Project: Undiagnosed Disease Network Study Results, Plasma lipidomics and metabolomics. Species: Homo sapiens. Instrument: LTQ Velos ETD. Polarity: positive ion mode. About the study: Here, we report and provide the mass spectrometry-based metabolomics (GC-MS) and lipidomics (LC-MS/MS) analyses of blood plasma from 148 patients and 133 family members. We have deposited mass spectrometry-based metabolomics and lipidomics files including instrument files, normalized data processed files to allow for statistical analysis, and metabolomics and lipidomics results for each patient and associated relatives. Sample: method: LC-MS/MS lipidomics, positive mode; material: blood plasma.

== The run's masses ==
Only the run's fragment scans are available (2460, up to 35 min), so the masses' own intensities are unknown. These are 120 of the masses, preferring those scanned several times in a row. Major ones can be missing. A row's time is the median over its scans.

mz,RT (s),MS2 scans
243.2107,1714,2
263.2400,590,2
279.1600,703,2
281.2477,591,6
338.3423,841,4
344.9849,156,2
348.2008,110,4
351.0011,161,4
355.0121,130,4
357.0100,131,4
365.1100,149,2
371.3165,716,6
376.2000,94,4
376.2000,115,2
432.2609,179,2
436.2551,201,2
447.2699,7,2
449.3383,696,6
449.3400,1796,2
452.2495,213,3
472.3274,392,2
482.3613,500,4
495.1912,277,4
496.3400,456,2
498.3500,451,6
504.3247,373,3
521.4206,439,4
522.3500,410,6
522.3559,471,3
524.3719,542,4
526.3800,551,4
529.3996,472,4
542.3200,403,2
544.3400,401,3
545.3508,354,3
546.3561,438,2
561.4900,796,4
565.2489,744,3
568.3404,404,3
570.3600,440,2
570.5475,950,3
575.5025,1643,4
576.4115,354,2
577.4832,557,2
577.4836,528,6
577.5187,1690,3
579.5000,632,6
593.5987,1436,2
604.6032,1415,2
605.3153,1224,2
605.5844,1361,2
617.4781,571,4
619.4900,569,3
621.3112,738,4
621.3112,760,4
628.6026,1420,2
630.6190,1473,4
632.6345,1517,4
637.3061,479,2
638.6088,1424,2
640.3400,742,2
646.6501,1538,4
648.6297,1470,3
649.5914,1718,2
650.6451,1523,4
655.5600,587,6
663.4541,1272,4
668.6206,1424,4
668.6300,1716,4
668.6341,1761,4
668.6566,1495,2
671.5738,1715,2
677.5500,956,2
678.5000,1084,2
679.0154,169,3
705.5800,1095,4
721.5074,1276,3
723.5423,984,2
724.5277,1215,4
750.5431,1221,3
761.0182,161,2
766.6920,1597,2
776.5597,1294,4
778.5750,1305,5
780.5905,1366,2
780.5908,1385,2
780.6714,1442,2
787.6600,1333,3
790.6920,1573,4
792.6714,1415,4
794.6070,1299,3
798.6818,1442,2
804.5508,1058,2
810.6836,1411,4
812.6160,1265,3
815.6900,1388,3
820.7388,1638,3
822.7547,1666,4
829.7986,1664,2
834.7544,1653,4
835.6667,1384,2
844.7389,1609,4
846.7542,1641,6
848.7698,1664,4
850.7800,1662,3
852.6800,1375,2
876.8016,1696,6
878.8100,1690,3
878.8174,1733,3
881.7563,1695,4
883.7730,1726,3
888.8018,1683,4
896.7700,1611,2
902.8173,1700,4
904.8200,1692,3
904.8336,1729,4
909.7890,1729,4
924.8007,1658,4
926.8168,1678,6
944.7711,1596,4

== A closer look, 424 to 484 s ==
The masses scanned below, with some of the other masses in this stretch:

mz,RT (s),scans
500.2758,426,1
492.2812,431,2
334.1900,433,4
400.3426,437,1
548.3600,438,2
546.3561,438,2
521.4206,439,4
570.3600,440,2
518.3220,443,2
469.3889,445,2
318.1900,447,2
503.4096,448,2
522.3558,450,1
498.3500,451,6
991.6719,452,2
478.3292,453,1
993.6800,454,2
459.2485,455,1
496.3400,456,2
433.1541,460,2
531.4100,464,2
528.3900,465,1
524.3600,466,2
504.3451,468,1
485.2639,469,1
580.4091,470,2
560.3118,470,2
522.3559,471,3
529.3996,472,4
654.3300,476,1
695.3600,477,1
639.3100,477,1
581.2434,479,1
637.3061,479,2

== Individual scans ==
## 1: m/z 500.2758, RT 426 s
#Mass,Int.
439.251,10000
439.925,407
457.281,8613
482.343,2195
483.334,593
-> The ion is C23H44NNaO7P+. This scan alone may not settle the call.

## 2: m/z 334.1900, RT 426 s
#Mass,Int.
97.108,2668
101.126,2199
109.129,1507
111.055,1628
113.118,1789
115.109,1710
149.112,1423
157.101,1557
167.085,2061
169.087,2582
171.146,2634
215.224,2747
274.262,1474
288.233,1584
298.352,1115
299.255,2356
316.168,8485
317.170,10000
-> By mass alone: 157.101 C12H13+, 111.055 C5H7N2O+. No formula scored well. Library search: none.

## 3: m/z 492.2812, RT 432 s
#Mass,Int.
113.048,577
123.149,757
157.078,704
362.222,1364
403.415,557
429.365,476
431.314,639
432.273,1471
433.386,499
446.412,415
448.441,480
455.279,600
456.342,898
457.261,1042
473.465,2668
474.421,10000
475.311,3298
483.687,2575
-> Tentative composition C23H42NO10+. This scan alone may not settle the call.

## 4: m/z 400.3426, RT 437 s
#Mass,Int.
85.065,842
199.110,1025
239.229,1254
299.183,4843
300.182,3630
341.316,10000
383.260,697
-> Tentative composition C23H46NO4+.

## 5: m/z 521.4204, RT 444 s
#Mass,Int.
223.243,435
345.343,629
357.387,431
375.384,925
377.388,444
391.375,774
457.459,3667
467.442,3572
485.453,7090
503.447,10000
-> Tentative composition C32H57O5+. This scan alone may not settle the call. Much of the strong signal is not assigned to this ion.

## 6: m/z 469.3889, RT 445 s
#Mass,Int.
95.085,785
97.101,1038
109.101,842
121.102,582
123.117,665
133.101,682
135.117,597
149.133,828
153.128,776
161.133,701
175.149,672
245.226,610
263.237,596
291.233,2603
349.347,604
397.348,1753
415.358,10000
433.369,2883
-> Likely formula C28H52O5 ([M+H]+, ion C28H53O5+). (p = 0.71).
Annotated peaks: 433.369: C28H49O3+ loss of 2 H2O; 415.358: C28H47O2+ loss of 3 H2O; 397.348: C28H45O+; 349.347: C24H45O+; 263.237: C18H31O+; 245.226: C18H29+; 175.149: C13H19+; 161.133: C12H17+; 153.128: C10H17O+; 149.133: C11H17+; 135.117: C10H15+; 133.101: C10H13+; 123.117: C9H15+; 121.102: C9H13+; 109.101: C8H13+; 97.101: C7H13+; 95.085: C7H11+

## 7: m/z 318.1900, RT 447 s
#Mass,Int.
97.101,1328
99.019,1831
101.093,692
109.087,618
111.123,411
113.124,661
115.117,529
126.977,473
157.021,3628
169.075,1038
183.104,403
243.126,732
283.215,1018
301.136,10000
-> The ion is C15H28NO6+. This scan alone may not settle the call. Much of the strong signal is not assigned to this ion.

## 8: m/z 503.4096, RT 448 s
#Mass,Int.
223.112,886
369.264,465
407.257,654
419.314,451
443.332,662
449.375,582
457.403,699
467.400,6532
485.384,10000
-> The ion is C32H55O4+. This scan alone may not settle the call. Much of the strong signal is not assigned to this ion.

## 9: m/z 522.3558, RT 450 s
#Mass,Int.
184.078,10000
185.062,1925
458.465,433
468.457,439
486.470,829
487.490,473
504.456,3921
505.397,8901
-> Tentative composition C26H53NO7P+. Much of the strong signal is not assigned to this ion.

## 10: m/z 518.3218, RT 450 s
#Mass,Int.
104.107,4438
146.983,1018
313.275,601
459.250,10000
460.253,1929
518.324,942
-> Probably LPC 16:0, C24H50NO7P, as [M+Na]+. (p = 0.72).
Annotated peaks: 518.324: precursor; 459.250: C21H41NaO7P+ loss of C3H9N; 313.275: C19H37O3+; 146.983: C2H5NaO4P+; 104.107: C5H14NO+

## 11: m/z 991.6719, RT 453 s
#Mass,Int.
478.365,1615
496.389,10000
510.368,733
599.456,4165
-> The ion is C48H101N2O14P2+. This scan alone may not settle the call. (p = 0.96).
Annotated peaks: 478.365: C25H53NO5P+

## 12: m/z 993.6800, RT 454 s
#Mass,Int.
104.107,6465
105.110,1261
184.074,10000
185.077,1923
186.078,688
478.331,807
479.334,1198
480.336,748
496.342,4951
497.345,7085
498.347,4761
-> Tentative composition C48H101N2O14P2+. The selected precursor is its M+2 isotope peak. (p = 0.71)

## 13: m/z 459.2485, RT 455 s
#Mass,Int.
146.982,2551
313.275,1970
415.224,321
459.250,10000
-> [M+Na]+ of C21H41O7P; a weak lead is C=COP(=O)(O)OCC(O)COC(=O)CCCCCCCCCCCCCCC or something close to it. (p = 0.51). Likely class: Glycerophospholipids.
Annotated peaks: 459.250: precursor; 313.275: C19H37O3+; 146.982: C2H5NaO4P+
Candidates for C21H41O7P [M+Na]+, with the chance of each: C=COP(=O)(O)OCC(O)COC(=O)CCCCCCCCCCCCCCC: 25%; CCCCCCCCCCCCCCCC(=O)OCC(O)COP1(=O)OCCO1 (in silico): 10%; other: 65%

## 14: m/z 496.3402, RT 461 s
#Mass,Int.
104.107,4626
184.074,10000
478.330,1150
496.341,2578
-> Level 3: LPC 16:0 | C24H50NO7P | [M+H]+.
Annotated peaks: 496.341: precursor; 478.330: C24H49NO6P+ loss of H2O; 184.074: C5H15NO4P+; 104.107: C5H14NO+

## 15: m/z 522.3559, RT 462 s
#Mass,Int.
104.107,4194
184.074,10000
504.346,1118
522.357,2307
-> [M+H]+ of LPC 18:1, C26H52NO7P (rule-based lipid annotation). Double-bond position and branching are not determined.
Annotated peaks: 522.357: precursor; 504.346: C26H51NO6P+ loss of H2O; 184.074: C5H15NO4P+; 104.107: C5H14NO+

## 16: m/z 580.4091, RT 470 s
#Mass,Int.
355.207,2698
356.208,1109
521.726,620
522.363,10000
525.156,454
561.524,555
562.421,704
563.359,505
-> Tentative composition C28H59N3O7P+. This scan alone may not settle the call.

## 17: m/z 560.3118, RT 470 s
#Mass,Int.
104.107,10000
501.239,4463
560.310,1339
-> Elutes with scan 15, and the two masses fit one molecule, C26H52NO7P, as [M+H]+ there and [M+K]+ here. [M+K]+ of LPC 18:1, C26H52NO7P. (p = 0.94).
Annotated peaks: 560.310: precursor; 501.239: C23H43KO7P+ loss of C3H9N; 104.107: C5H14NO+

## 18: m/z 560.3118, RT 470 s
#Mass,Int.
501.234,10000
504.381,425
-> Elutes with scan 15, and together they fit one molecule, C26H52NO7P, as [M+H]+ there and [M+K]+ here. That would make the ion C26H52KNO7P+.

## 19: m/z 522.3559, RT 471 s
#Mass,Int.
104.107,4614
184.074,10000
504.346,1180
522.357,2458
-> Lipid: LPC 18:1 (C26H52NO7P, [M+H]+).
Annotated peaks: 522.357: precursor; 504.346: C26H51NO6P+ loss of H2O; 184.074: C5H15NO4P+; 104.107: C5H14NO+

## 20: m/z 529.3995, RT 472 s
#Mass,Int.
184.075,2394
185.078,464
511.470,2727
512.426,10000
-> Tentative composition C32H53N2O4+. This scan alone may not settle the call. Much of the strong signal is not assigned to this ion.

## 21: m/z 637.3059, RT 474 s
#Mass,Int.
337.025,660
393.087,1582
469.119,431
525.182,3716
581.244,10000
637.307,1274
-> Tentative composition C33H51O8P2+. This ion alone may not settle the call. (p = 0.68).
Annotated peaks: 637.307: precursor; 581.244: C29H43O8P2+ loss of C4H8; 525.182: C25H35O8P2+; 469.119: C21H27O8P2+; 393.087: C15H23O8P2+

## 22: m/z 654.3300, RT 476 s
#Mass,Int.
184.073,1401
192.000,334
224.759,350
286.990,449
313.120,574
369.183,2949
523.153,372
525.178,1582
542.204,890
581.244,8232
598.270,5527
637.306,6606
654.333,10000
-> Tentative composition C33H54NO8P2+. This scan alone may not settle the call. (p = 0.70).
Annotated peaks: 654.333: precursor; 637.306: C33H51O8P2+ loss of NH3; 598.270: C29H46NO8P2+ loss of C4H8; 581.244: C29H43O8P2+ loss of C4H11N; 542.204: C25H38NO8P2+; 525.178: C25H35O8P2+; 369.183: C19H30O5P+; 313.120: C15H22O5P+; 184.073: C5H15NO4P+

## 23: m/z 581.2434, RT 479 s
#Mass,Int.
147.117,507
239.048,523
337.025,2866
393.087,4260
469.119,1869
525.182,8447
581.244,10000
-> Precursor loses C4H8 to 525.182. By mass alone: 147.117 C11H15+. No formula scored well. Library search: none.

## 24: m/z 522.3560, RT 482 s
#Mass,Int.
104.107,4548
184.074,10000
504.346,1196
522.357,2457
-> LPC 18:1, C26H52NO7P, [M+H]+; lysophosphatidylcholine by its class-specific fragments. Double-bond position and branching are not determined.
Annotated peaks: 522.357: precursor; 504.346: C26H51NO6P+ loss of H2O; 184.074: C5H15NO4P+; 104.107: C5H14NO+

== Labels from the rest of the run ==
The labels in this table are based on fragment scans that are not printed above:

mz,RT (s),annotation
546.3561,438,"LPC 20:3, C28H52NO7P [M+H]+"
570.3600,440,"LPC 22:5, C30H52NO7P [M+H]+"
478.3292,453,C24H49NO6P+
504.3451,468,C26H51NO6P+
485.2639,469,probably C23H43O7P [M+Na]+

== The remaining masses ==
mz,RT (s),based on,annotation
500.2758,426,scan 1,probably C23H44NNaO7P+
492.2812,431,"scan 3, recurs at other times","tentatively C23H42NO10+ (perhaps background, or a peak's tail)"
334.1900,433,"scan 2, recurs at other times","unassigned (perhaps background, or a peak's tail)"
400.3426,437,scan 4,tentatively C23H46NO4+
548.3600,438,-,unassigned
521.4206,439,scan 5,tentatively C32H57O5+ (the spectrum may be mixed)
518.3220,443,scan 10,"likely LPC 16:0, C24H50NO7P [M+Na]+"
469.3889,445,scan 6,probably C28H52O5 [M+H]+
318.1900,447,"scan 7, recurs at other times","probably C15H28NO6+ (the spectrum may be mixed) (perhaps background, or a peak's tail)"
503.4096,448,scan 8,probably C32H55O4+ (the spectrum may be mixed)
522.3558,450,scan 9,tentatively C26H53NO7P+ (the spectrum may be mixed)
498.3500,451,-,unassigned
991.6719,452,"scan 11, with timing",probably [2M+H]+ of the molecule that gives 496.3400 (LPC 16:0)
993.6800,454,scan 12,perhaps an isotope peak of C48H101N2O14P2+
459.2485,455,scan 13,"tentatively C=COP(=O)(O)OCC(O)COC(=O)CCCCCCCCCCCCCCC or an isomer, C21H41O7P [M+Na]+"
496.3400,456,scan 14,"LPC 16:0, C24H50NO7P [M+H]+"
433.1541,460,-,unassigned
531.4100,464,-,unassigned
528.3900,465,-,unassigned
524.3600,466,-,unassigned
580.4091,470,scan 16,tentatively C28H59N3O7P+
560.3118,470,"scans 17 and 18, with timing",probably [M+K]+ of the molecule that gives 522.3559 (LPC 18:1)
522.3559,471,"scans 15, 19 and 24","LPC 18:1, C26H52NO7P [M+H]+"
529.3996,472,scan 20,tentatively C32H53N2O4+ (the spectrum may be mixed)
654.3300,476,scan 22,tentatively C33H54NO8P2+
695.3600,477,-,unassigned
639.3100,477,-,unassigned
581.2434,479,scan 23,unassigned
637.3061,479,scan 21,tentatively C33H51O8P2+

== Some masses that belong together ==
- At 456 s, 2 masses probably come from one molecule, LPC 16:0 (C24H50NO7P): 496.3400 [M+H]+ and 991.6719 [2M+H]+.
- At 471 s, 2 masses probably come from one molecule, LPC 18:1 (C26H52NO7P): 522.3559 [M+H]+ and 560.3118 [M+K]+.